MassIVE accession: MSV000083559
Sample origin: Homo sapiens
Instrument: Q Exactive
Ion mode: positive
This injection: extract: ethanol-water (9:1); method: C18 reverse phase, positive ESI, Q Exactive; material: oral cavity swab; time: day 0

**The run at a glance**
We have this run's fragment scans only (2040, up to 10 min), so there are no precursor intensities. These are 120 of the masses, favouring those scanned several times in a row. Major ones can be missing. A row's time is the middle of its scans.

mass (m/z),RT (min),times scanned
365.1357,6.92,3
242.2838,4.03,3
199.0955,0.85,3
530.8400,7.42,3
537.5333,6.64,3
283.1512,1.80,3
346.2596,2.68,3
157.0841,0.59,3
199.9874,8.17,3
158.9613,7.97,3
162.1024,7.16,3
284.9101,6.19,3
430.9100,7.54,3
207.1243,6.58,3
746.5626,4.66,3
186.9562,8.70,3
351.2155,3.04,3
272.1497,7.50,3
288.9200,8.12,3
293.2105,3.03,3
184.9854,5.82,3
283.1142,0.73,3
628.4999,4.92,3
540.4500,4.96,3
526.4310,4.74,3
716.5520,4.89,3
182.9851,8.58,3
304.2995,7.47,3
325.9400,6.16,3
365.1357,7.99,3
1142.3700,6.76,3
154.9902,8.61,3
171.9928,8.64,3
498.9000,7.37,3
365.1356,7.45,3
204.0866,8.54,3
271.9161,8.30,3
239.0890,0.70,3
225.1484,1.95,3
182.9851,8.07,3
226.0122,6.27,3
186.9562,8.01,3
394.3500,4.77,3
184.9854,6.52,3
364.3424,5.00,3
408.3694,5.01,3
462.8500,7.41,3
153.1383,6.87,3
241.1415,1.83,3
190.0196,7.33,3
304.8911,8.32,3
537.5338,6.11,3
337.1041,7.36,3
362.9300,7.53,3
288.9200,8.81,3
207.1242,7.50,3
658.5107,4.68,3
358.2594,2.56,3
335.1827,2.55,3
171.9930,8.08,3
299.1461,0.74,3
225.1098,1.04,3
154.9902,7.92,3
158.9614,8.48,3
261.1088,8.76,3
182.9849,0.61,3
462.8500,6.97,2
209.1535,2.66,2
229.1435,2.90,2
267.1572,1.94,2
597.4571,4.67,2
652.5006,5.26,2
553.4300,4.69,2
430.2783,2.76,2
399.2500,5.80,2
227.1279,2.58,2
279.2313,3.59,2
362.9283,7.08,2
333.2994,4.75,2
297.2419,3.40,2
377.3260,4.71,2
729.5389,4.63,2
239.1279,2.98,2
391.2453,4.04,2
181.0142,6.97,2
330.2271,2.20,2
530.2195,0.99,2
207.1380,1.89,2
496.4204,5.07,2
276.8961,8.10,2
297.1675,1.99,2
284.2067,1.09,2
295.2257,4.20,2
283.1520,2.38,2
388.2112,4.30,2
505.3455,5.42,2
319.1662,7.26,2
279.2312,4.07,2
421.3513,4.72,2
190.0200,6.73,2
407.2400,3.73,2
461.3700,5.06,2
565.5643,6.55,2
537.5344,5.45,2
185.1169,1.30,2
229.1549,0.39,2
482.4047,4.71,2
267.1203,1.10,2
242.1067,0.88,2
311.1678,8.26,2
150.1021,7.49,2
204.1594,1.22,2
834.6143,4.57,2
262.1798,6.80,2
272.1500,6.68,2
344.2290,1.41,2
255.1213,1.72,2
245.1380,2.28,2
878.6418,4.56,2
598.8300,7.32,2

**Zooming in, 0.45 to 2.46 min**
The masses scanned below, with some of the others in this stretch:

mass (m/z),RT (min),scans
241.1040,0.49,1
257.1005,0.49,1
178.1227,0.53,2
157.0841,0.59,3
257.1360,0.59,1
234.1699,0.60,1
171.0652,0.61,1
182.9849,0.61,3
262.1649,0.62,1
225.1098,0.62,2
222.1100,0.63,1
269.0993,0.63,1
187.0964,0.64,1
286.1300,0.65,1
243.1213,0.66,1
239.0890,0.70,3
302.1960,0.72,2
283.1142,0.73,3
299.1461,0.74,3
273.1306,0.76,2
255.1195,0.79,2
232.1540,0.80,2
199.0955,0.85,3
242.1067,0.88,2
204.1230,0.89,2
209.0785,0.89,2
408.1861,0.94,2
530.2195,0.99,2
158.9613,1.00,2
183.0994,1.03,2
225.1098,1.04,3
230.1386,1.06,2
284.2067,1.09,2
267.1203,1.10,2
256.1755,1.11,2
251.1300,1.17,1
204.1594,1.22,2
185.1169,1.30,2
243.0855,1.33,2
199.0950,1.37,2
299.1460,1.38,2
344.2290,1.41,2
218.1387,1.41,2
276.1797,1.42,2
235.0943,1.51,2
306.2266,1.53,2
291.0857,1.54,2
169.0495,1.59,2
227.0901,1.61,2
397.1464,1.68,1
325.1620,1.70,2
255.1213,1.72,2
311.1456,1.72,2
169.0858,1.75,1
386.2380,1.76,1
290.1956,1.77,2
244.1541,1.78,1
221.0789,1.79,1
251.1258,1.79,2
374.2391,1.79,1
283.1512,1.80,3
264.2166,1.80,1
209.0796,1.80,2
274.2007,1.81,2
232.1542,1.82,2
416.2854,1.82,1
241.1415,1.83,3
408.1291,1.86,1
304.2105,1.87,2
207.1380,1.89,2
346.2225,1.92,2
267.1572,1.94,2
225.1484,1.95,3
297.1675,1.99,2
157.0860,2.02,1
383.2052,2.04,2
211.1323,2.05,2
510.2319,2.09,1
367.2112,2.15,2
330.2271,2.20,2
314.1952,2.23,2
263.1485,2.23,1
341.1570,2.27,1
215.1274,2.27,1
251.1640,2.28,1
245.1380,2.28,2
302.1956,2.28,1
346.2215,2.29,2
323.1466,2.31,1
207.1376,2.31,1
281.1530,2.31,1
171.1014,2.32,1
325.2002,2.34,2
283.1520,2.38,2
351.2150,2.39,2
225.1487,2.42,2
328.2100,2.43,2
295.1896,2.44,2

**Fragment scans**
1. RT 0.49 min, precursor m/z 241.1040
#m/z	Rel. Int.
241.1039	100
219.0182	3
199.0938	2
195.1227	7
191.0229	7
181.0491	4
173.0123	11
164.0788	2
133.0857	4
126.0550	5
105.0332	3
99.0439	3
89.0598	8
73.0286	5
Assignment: Best ion formula, uncertain: C10H18NaO5+.

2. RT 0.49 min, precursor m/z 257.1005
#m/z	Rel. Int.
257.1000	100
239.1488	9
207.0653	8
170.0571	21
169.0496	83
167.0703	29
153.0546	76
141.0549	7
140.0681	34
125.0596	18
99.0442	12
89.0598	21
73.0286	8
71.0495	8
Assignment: Mass differences fit C5H8O4 to 125.0596. By mass alone: 141.0549 C7H9O3+, 89.0598 C4H9O2+, 73.0286 C3H5O2+, 71.0495 C4H7O+. Formula: undetermined. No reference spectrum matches.

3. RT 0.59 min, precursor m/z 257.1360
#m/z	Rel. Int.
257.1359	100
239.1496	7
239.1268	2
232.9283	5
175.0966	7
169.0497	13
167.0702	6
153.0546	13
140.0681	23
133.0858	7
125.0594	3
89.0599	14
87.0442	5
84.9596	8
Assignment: Best ion formula, uncertain: C11H22NaO5+. This ion alone may not settle the call.

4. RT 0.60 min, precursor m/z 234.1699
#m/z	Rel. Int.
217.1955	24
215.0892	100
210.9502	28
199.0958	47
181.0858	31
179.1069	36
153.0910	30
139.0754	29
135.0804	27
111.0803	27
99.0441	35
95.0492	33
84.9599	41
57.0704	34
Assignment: Best ion formula, uncertain: C11H24NO4+.

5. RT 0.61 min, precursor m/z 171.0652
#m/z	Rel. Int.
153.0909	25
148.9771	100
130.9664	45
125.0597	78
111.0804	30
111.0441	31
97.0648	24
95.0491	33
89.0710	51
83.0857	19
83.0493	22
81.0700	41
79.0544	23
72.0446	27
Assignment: Likely formula C8H10O4 ([M+H]+, ion C8H11O4+).
Assigned peaks: 125.0597 C7H9O2+ (loss of CH2O2); 111.0441 C6H7O2+ (loss of C2H4O2); 97.0648 C6H9O+ (loss of C2H2O3); 95.0491 C6H7O+ (loss of C2H4O3); 83.0857 C6H11+ (loss of C2O4); 83.0493 C5H7O+ (loss of C3H4O3); 81.0700 C6H9+ (loss of C2H2O4); 79.0544 C6H7+ (loss of C2H4O4)

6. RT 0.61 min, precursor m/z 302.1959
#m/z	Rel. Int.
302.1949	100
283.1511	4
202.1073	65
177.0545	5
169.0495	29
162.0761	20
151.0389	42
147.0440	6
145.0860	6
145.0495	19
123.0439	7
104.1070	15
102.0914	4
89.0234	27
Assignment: Best ion formula, uncertain: C15H28NO5+.
Chance of each structure for C15H27NO5 [M+H]+: CC1(C)CC(O)CC(C)(C)N1CCOC(=O)CCC(=O)O, p=22%; CC1(C)CC(O)CC(C)(C)N1CCOC(=O)CCOC=O, p=8%; other, p=70%
Assigned peaks: 302.1949 C15H28NO5+ precursor; 202.1073 C9H16NO4+; 162.0761 C6H12NO4+; 151.0389 C8H7O3+; 147.0440 C9H7O2+; 145.0860 C7H13O3+; 145.0495 C6H9O4+; 123.0439 C7H7O2+; 104.1070 C5H14NO+; 102.0914 C5H12NO+; 89.0234 C3H5O3+

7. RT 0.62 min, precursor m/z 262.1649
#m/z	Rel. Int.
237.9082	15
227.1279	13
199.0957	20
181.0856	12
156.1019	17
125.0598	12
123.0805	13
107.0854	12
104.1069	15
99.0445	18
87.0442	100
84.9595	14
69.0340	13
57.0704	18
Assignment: Best ion formula, uncertain: C12H24NO5+.
Assigned peaks: 227.1279 C12H19O4+ (loss of H2O + NH3); 199.0957 C10H15O4+; 181.0856 C10H13O3+; 156.1019 C8H14NO2+; 125.0598 C7H9O2+; 123.0805 C8H11O+; 107.0854 C8H11+; 104.1069 C5H14NO+; 99.0445 C5H7O2+; 87.0442 C4H7O2+; 69.0340 C4H5O+; 57.0704 C4H9+

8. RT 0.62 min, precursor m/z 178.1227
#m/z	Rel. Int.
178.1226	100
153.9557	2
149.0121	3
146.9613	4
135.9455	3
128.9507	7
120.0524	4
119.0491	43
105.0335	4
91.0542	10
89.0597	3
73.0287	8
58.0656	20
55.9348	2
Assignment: Tentatively trimethyl(phenacyl)azanium, C[N+](C)(C)CC(=O)c1ccccc1 or a related isomer (C11H16NO, [M]+).
Chance of each structure for C11H16NO [M]+: trimethyl(phenacyl)azanium, C[N+](C)(C)CC(=O)c1ccccc1, p=26%; other, p=74%
Assigned peaks: 178.1226 C11H16NO+ precursor; 119.0491 C8H7O+ (loss of C3H9N); 105.0335 C7H5O+ (loss of C4H11N); 91.0542 C7H7+ (loss of C4H9NO); 58.0656 C3H8N+

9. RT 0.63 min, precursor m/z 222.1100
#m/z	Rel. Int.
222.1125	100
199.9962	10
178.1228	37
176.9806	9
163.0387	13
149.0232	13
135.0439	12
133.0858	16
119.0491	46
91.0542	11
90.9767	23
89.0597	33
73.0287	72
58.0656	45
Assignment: Likely formula C12H15NO3 ([M+H]+, ion C12H16NO3+).
Assigned peaks: 222.1125 C12H16NO3+ precursor; 178.1228 C11H16NO+ (loss of CO2); 163.0387 C9H7O3+ (loss of C3H9N); 149.0232 C8H5O3+ (loss of C4H11N); 135.0439 C8H7O2+ (loss of C4H9NO); 119.0491 C8H7O+; 91.0542 C7H7+; 73.0287 C3H5O2+; 58.0656 C3H8N+

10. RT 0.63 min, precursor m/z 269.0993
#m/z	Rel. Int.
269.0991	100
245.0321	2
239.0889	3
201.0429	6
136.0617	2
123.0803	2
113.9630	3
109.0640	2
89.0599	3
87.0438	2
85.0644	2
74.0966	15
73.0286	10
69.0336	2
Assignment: Likely formula C11H18O6 ([M+Na]+, ion C11H18NaO6+). A better scan would help confirm this.
Assigned peaks: 269.0991 C11H18NaO6+ precursor; 239.0889 C10H16NaO5+ (loss of CH2O); 123.0803 C8H11O+; 109.0640 C7H9O+; 89.0599 C4H9O2+; 87.0438 C4H7O2+; 85.0644 C5H9O+; 73.0286 C3H5O2+; 69.0336 C4H5O+

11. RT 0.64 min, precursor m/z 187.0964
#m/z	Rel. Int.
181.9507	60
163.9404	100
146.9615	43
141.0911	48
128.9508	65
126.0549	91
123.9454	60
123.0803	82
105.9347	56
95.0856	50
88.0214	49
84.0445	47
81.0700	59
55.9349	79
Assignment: Mass differences fit CH2O2 to 141.0911, CH2O2 + H2O to 123.0803. By mass alone: 95.0856 C7H11+, 81.0700 C6H9+. Formula: undetermined. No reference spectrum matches.

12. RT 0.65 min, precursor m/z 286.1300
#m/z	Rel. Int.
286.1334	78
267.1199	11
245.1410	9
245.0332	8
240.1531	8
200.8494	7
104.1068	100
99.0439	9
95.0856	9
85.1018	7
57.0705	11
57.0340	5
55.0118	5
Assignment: By mass alone: 104.1068 C5H14NO+, 95.0856 C7H11+, 85.1018 C6H13+, 57.0705 C4H9+, 57.0340 C3H5O+. Formula: undetermined. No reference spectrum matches.

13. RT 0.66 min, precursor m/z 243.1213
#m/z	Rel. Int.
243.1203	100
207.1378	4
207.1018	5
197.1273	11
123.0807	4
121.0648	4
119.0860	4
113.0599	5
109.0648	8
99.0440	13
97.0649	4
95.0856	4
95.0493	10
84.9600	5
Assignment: By mass alone: 119.0860 C9H11+, 95.0856 C7H11+. Formula: undetermined. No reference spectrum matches.

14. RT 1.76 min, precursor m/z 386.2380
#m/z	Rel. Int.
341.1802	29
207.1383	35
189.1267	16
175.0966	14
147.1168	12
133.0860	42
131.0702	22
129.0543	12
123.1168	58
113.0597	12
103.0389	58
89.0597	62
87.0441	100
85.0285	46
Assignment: Likely formula C16H32O9 ([M+NH4]+, ion C16H36NO9+). A better scan would help confirm this.
Assigned peaks: 341.1802 C14H29O9+ (loss of C2H7N); 207.1383 C13H19O2+; 189.1267 C13H17O+; 175.0966 C8H15O4+; 147.1168 C11H15+; 133.0860 C6H13O3+; 131.0702 C6H11O3+; 129.0543 C6H9O3+; 123.1168 C9H15+; 113.0597 C6H9O2+; 103.0389 C4H7O3+; 89.0597 C4H9O2+; 87.0441 C4H7O2+; 85.0285 C4H5O2+

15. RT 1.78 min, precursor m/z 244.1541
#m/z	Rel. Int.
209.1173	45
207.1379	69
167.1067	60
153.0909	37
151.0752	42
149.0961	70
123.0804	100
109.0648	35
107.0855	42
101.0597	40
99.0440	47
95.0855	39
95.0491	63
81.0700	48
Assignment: Likely formula C12H18O4 ([M+NH4]+, ion C12H22NO4+).
Assigned peaks: 209.1173 C12H17O3+ (loss of H2O + NH3); 167.1067 C10H15O2+ (loss of C2H7NO2); 153.0909 C9H13O2+ (loss of C3H9NO2); 151.0752 C9H11O2+; 149.0961 C10H13O+; 123.0804 C8H11O+; 109.0648 C7H9O+; 107.0855 C8H11+; 101.0597 C5H9O2+; 99.0440 C5H7O2+; 95.0855 C7H11+; 95.0491 C6H7O+; 81.0700 C6H9+

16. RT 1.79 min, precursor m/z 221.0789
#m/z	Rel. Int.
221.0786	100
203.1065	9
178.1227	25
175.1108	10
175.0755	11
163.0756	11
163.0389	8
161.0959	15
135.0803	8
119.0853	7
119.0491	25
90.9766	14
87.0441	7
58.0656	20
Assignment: Best ion formula, uncertain: C10H14NaO4+.
Assigned peaks: 221.0786 C10H14NaO4+ precursor; 163.0756 C10H11O2+; 135.0803 C9H11O+ (loss of CH3NaO3); 119.0853 C9H11+; 119.0491 C8H7O+; 87.0441 C4H7O2+

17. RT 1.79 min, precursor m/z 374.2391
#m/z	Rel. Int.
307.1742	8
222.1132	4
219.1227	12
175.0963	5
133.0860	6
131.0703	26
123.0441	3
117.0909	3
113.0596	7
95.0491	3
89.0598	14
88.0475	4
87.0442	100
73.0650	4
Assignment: Best ion formula, uncertain: C15H36NO9+.
Chance of each structure for C15H32O9 [M+NH4]+: COC(O)COCCOCCOCCOCCOCCOCCO, p=41%; other, p=59%
Assigned peaks: 307.1742 C14H27O7+; 175.0963 C8H15O4+; 133.0860 C6H13O3+; 131.0703 C6H11O3+; 113.0596 C6H9O2+; 89.0598 C4H9O2+; 87.0442 C4H7O2+

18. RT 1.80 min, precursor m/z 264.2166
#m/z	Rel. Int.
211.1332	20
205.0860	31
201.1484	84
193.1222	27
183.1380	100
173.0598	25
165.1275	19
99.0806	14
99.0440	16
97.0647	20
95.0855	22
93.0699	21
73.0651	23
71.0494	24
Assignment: Likely formula C13H26O4 ([M+NH4]+, ion C13H30NO4+).
Assigned peaks: 201.1484 C11H21O3+; 183.1380 C11H19O2+; 165.1275 C11H17O+; 99.0806 C6H11O+; 99.0440 C5H7O2+; 97.0647 C6H9O+; 95.0855 C7H11+; 93.0699 C7H9+; 73.0651 C4H9O+; 71.0494 C4H7O+

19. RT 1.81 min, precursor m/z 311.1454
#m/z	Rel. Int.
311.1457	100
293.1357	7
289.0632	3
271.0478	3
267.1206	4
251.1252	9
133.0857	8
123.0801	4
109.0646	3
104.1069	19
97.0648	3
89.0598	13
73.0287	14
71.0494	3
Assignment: Likely formula C14H24O6 ([M+Na]+, ion C14H24NaO6+). A better scan would help confirm this.
Assigned peaks: 311.1457 C14H24NaO6+ precursor; 293.1357 C14H22NaO5+ (loss of H2O); 267.1206 C12H20NaO5+ (loss of C2H4O); 251.1252 C12H20NaO4+ (loss of C2H4O2); 133.0857 C6H13O3+; 123.0801 C8H11O+; 109.0646 C7H9O+; 97.0648 C6H9O+; 89.0598 C4H9O2+; 73.0287 C3H5O2+; 71.0494 C4H7O+

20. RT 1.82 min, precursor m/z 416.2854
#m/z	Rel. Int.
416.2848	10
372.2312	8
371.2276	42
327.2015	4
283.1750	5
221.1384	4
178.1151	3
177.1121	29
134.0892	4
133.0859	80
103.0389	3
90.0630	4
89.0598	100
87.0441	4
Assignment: Likely formula C18H38O9 ([M+NH4]+, ion C18H42NO9+). Class: Organooxygen compounds.
Chance of each structure for C18H38O9 [M+NH4]+: 3,6,9,12,15,18,21,24-octaoxahexacosan-1-ol, CCOCCOCCOCCOCCOCCOCCOCCOCCO, p=41%; other, p=59%
Assigned peaks: 416.2848 C18H42NO9+ precursor; 371.2276 C16H35O9+ (loss of C2H7N); 283.1750 C12H27O7+; 221.1384 C10H21O5+; 177.1121 C8H17O4+; 133.0859 C6H13O3+; 89.0598 C4H9O2+; 87.0441 C4H7O2+

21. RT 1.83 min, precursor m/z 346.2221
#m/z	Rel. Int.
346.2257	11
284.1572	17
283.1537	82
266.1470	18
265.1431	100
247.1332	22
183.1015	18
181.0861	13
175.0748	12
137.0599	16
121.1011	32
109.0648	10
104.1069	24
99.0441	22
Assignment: Best ion formula, uncertain: C17H32NO6+.
Assigned peaks: 346.2257 C17H32NO6+ precursor; 283.1537 C15H23O5+; 265.1431 C15H21O4+; 247.1332 C15H19O3+; 183.1015 C10H15O3+; 181.0861 C10H13O3+; 175.0748 C11H11O2+; 137.0599 C8H9O2+; 121.1011 C9H13+; 109.0648 C7H9O+; 99.0441 C5H7O2+

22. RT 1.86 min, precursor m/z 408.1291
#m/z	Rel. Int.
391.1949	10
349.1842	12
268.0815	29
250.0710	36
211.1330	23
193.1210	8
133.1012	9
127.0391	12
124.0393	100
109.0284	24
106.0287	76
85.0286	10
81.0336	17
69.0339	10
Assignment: Likely formula C19H21NO9 ([M+H]+, ion C19H22NO9+). Class: Organooxygen compounds.
Chance of each structure for C19H21NO9 [M+H]+: COc1cc(O)ccc1OC1OC(COC(=O)c2cccnc2)C(O)C(O)C1O (in silico), p=10%; COc1cc(OC2OC(COC(=O)c3cccnc3)C(O)C(O)C2O)ccc1O (in silico), p=4%; other, p=86%
Assigned peaks: 268.0815 C12H14NO6+; 250.0710 C12H12NO5+; 133.1012 C10H13+; 127.0391 C6H7O3+; 124.0393 C6H6NO2+; 109.0284 C6H5O2+; 106.0287 C6H4NO+; 85.0286 C4H5O2+; 81.0336 C5H5O+; 69.0339 C4H5O+

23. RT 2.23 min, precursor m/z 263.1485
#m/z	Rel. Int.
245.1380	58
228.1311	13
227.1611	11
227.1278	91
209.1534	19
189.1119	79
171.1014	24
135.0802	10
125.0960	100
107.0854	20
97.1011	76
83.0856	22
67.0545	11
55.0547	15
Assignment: Tentative: MG 9:1;O2 (C12H22O6, [M+H]+).
Assigned peaks: 245.1380 C12H21O5+ (loss of H2O); 227.1278 C12H19O4+ (loss of 2 H2O); 189.1119 C9H17O4+ (loss of C3H6O2); 171.1014 C9H15O3+ (loss of C3H8O3); 135.0802 C9H11O+; 125.0960 C8H13O+; 107.0854 C8H11+; 97.1011 C7H13+; 83.0856 C6H11+; 67.0545 C5H7+; 55.0547 C4H7+

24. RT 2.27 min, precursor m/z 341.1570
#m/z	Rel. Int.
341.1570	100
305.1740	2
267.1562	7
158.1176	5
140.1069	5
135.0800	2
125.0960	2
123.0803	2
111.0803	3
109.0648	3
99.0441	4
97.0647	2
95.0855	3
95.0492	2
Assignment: Ion formula C15H26NaO7+; adduct and structure open. This ion alone may not settle the call.
Assigned peaks: 341.1570 C15H26NaO7+ precursor; 267.1562 C13H24NaO4+ (loss of C2H2O3); 135.0800 C9H11O+; 125.0960 C8H13O+; 123.0803 C8H11O+; 111.0803 C7H11O+; 109.0648 C7H9O+; 99.0441 C5H7O2+; 97.0647 C6H9O+; 95.0855 C7H11+; 95.0492 C6H7O+

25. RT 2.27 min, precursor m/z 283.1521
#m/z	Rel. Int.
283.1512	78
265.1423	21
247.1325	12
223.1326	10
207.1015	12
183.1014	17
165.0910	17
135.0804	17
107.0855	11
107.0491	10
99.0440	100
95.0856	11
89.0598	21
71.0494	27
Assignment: Mass differences fit H2O to 265.1423, 2 H2O to 247.1325. Ranked ion formulas (unconfirmed): C15H23O5+, score 0.79. Assuming C15H23O5+: assigned product ions: 265.1423 C15H21O4+, 247.1325 C15H19O3+, 223.1326 C13H19O3+, 207.1015 C12H15O3+, 183.1014 C10H15O3+, 165.0910 C10H13O2+, 135.0804 C9H11O+, 107.0855 C8H11+, 107.0491 C7H7O+, 99.0440 C5H7O2+, 95.0856 C7H11+, 89.0598 C4H9O2+, 71.0494 C4H7O+. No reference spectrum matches.

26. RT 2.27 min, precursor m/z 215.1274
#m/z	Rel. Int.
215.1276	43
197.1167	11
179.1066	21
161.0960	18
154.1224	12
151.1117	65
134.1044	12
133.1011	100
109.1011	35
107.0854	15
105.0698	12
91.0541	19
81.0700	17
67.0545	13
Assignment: Ion formula C11H19O4+; adduct and structure open.
Assigned peaks: 215.1276 C11H19O4+ precursor; 197.1167 C11H17O3+ (loss of H2O); 179.1066 C11H15O2+ (loss of 2 H2O); 161.0960 C11H13O+ (loss of 3 H2O); 151.1117 C10H15O+ (loss of CH2O2 + H2O); 133.1011 C10H13+; 109.1011 C8H13+; 107.0854 C8H11+; 105.0698 C8H9+; 91.0541 C7H7+; 81.0700 C6H9+; 67.0545 C5H7+

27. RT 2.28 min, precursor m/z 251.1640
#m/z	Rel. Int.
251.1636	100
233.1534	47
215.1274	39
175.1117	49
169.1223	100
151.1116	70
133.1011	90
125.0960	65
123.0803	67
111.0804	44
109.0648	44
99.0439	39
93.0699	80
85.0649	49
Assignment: Ion formula C15H23O3+; adduct and structure open.
Assigned peaks: 251.1636 C15H23O3+ precursor; 233.1534 C15H21O2+ (loss of H2O); 175.1117 C12H15O+ (loss of C3H8O2); 169.1223 C10H17O2+ (loss of C5H6O); 151.1116 C10H15O+; 133.1011 C10H13+; 125.0960 C8H13O+; 123.0803 C8H11O+; 111.0804 C7H11O+; 109.0648 C7H9O+; 99.0439 C5H7O2+; 93.0699 C7H9+; 85.0649 C5H9O+

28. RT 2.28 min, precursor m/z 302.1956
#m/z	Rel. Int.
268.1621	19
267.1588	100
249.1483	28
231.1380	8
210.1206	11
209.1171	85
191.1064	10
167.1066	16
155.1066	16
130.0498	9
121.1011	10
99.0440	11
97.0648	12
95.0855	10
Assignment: Likely formula C15H24O5 ([M+NH4]+, ion C15H28NO5+).
Assigned peaks: 267.1588 C15H23O4+ (loss of H2O + NH3); 249.1483 C15H21O3+ (loss of 2 H2O + NH3); 231.1380 C15H19O2+; 209.1171 C12H17O3+; 191.1064 C12H15O2+; 167.1066 C10H15O2+; 155.1066 C9H15O2+; 121.1011 C9H13+; 99.0440 C5H7O2+; 97.0648 C6H9O+; 95.0855 C7H11+

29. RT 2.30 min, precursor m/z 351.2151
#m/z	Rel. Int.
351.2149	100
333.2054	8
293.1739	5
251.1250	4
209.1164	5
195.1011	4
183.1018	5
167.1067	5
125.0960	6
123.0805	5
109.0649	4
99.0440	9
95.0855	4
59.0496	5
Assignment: Ion formula C20H31O5+; adduct and structure open. A better scan would help confirm this.
Assigned peaks: 351.2149 C20H31O5+ precursor; 333.2054 C20H29O4+ (loss of H2O); 293.1739 C17H25O4+ (loss of C3H6O); 209.1164 C12H17O3+; 195.1011 C11H15O3+; 183.1018 C10H15O3+; 167.1067 C10H15O2+; 125.0960 C8H13O+; 123.0805 C8H11O+; 109.0649 C7H9O+; 99.0440 C5H7O2+; 95.0855 C7H11+; 59.0496 C3H7O+

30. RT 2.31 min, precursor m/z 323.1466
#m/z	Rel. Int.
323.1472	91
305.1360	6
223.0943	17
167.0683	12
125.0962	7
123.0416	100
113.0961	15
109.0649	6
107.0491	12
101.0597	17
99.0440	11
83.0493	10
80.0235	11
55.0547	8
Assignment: Likely formula C15H24O6 ([M+Na]+, ion C15H24NaO6+).
Assigned peaks: 323.1472 C15H24NaO6+ precursor; 305.1360 C15H22NaO5+ (loss of H2O); 223.0943 C10H16NaO4+; 167.0683 C7H12NaO3+; 125.0962 C8H13O+; 123.0416 C5H8NaO2+; 113.0961 C7H13O+; 109.0649 C7H9O+; 107.0491 C7H7O+; 101.0597 C5H9O2+; 99.0440 C5H7O2+; 83.0493 C5H7O+; 55.0547 C4H7+

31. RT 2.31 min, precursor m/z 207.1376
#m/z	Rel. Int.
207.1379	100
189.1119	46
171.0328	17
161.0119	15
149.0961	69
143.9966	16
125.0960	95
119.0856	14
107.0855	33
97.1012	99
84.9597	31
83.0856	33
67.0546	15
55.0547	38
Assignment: Ion formula C13H19O2+; adduct and structure open.
Assigned peaks: 207.1379 C13H19O2+ precursor; 149.0961 C10H13O+ (loss of C3H6O); 125.0960 C8H13O+ (loss of C5H6O); 119.0856 C9H11+ (loss of C4H8O2); 107.0855 C8H11+; 97.1012 C7H13+; 83.0856 C6H11+; 67.0546 C5H7+; 55.0547 C4H7+

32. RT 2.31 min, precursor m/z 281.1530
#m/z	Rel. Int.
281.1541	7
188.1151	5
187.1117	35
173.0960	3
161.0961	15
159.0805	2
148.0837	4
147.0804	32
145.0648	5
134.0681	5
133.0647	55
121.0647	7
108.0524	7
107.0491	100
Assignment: Ion formula C19H21O2+; adduct and structure open.
Assigned peaks: 281.1541 C19H21O2+ precursor; 187.1117 C13H15O+ (loss of C6H6O); 161.0961 C11H13O+; 147.0804 C10H11O+; 145.0648 C10H9O+; 133.0647 C9H9O+; 121.0647 C8H9O+; 107.0491 C7H7O+

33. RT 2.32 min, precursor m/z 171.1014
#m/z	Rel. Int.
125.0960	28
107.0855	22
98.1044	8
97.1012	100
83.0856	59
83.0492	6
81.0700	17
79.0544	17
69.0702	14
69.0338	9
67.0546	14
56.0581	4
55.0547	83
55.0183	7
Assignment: Ion formula C9H15O3+; adduct and structure open. Class: Lactones.
Assigned peaks: 125.0960 C8H13O+ (loss of CH2O2); 107.0855 C8H11+ (loss of CH2O2 + H2O); 97.1012 C7H13+ (loss of C2H2O3); 83.0856 C6H11+ (loss of C3H4O3); 83.0492 C5H7O+ (loss of C4H8O2); 81.0700 C6H9+ (loss of C3H6O3); 79.0544 C6H7+ (loss of C3H8O3); 69.0702 C5H9+; 69.0338 C4H5O+; 67.0546 C5H7+; 55.0547 C4H7+; 55.0183 C3H3O+

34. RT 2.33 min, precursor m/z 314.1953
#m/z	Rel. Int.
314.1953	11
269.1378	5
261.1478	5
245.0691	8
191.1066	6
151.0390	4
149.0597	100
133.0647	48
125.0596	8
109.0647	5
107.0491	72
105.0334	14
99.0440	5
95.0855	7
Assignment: Likely formula C16H24O5 ([M+NH4]+, ion C16H28NO5+).
Assigned peaks: 314.1953 C16H28NO5+ precursor; 269.1378 C14H21O5+ (loss of C2H7N); 261.1478 C16H21O3+ (loss of 2 H2O + NH3); 151.0390 C8H7O3+; 149.0597 C9H9O2+; 133.0647 C9H9O+; 125.0596 C7H9O2+; 109.0647 C7H9O+; 107.0491 C7H7O+; 105.0334 C7H5O+; 99.0440 C5H7O2+; 95.0855 C7H11+

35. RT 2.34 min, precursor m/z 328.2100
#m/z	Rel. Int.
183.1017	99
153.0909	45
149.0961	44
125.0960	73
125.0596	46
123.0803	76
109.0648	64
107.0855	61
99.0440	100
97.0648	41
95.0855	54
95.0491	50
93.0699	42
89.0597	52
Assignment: Best ion formula, uncertain: C17H30NO5+. A better scan would help confirm this.
Assigned peaks: 183.1017 C10H15O3+; 153.0909 C9H13O2+; 149.0961 C10H13O+; 125.0960 C8H13O+; 125.0596 C7H9O2+; 123.0803 C8H11O+; 109.0648 C7H9O+; 107.0855 C8H11+; 99.0440 C5H7O2+; 97.0648 C6H9O+; 95.0855 C7H11+; 95.0491 C6H7O+; 93.0699 C7H9+

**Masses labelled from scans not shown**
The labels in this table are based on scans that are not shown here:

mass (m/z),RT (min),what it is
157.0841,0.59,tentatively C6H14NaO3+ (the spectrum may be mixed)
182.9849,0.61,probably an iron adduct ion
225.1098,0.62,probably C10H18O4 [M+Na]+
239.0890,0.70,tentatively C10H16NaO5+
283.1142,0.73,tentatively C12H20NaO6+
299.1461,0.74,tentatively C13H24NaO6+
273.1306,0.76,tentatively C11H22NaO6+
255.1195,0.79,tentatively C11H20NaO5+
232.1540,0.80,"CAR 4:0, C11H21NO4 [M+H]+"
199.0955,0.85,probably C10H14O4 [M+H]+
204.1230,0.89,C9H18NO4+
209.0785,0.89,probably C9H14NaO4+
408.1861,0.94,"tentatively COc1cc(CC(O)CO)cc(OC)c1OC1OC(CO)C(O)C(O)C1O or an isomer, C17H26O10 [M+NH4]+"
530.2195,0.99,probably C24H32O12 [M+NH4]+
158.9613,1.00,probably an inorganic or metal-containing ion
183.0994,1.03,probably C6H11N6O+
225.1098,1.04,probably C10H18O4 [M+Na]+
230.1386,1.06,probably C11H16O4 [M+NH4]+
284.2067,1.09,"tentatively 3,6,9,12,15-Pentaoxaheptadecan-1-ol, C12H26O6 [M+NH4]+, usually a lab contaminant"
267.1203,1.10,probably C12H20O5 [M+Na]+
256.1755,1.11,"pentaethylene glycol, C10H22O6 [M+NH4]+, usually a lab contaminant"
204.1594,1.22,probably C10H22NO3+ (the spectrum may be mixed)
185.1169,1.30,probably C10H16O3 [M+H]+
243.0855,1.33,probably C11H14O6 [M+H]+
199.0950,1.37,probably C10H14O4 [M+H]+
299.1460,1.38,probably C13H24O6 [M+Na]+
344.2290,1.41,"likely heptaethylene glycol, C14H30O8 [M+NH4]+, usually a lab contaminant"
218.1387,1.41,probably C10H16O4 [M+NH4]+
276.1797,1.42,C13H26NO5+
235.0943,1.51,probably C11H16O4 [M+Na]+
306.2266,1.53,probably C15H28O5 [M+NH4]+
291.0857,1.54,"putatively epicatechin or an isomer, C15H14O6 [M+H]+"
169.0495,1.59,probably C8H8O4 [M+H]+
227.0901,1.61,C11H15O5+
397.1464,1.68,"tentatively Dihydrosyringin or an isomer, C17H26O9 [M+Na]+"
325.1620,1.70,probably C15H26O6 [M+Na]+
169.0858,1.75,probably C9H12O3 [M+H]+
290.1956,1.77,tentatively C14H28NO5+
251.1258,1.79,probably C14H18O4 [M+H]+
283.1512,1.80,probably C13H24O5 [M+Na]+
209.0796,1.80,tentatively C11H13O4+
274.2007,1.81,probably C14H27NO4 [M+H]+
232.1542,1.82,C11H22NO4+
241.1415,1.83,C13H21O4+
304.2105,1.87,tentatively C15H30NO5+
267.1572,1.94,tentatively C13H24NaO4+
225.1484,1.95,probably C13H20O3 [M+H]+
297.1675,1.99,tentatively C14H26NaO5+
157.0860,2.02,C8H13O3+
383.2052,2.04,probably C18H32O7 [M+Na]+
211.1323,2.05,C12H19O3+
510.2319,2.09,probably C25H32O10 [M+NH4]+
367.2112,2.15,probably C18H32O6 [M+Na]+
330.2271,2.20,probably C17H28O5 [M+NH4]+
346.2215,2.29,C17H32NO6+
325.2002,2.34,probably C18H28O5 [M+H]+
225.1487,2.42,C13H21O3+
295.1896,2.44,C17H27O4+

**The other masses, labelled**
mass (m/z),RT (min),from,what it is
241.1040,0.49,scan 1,tentatively C10H18NaO5+
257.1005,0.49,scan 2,no label
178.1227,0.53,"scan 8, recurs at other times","tentatively trimethyl(phenacyl)azanium or an isomer, C11H16NO [M]+ (perhaps background, or a peak's tail)"
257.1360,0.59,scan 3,tentatively C11H22NaO5+
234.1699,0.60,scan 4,tentatively C11H24NO4+
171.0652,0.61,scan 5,probably C8H10O4 [M+H]+
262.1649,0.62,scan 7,tentatively C12H24NO5+
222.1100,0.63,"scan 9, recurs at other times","probably C12H15NO3 [M+H]+ (perhaps background, or a peak's tail)"
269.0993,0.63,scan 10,probably C11H18O6 [M+Na]+
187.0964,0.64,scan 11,no label
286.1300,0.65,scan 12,no label
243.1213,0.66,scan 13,no label
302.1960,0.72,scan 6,tentatively C15H28NO5+
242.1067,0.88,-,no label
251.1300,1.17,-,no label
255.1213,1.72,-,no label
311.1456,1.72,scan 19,probably C14H24O6 [M+Na]+
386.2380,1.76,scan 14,probably C16H32O9 [M+NH4]+
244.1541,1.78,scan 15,probably C12H18O4 [M+NH4]+
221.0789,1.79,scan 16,tentatively C10H14NaO4+
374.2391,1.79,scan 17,tentatively C15H36NO9+
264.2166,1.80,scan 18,probably C13H26O4 [M+NH4]+
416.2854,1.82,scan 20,"probably C18H38O9 [M+NH4]+, in a PEG-type series, so probably a contaminant"
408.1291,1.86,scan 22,probably C19H21NO9 [M+H]+
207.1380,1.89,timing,probably [M+H-H2O]+ of the molecule that gives 225.1484 (C13H20O3)
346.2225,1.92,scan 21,tentatively C17H32NO6+
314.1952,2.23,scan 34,probably C16H24O5 [M+NH4]+
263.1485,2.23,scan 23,"tentatively MG 9:1;O2 or an isomer, C12H22O6 [M+H]+"
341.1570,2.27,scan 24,probably C15H26NaO7+
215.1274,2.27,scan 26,C11H19O4+
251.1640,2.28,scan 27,C15H23O3+
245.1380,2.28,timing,probably [M+H-H2O]+ of the molecule that gives 263.1485 (tentatively MG 9:1;O2 or an isomer)
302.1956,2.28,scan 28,probably C15H24O5 [M+NH4]+
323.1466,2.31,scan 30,probably C15H24O6 [M+Na]+
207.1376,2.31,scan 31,C13H19O2+
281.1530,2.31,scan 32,C19H21O2+
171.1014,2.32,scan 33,C9H15O3+
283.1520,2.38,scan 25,no label
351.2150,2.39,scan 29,probably C20H31O5+
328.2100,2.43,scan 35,tentatively C17H30NO5+

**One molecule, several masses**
- At 1.95 min, 2 masses probably come from one molecule, C13H20O3: 225.1484 [M+H]+ and 207.1380 [M+H-H2O]+.
- At 2.23 min, 2 masses probably come from one molecule, tentatively MG 9:1;O2 or an isomer (C12H22O6): 263.1485 [M+H]+ and 245.1380 [M+H-H2O]+.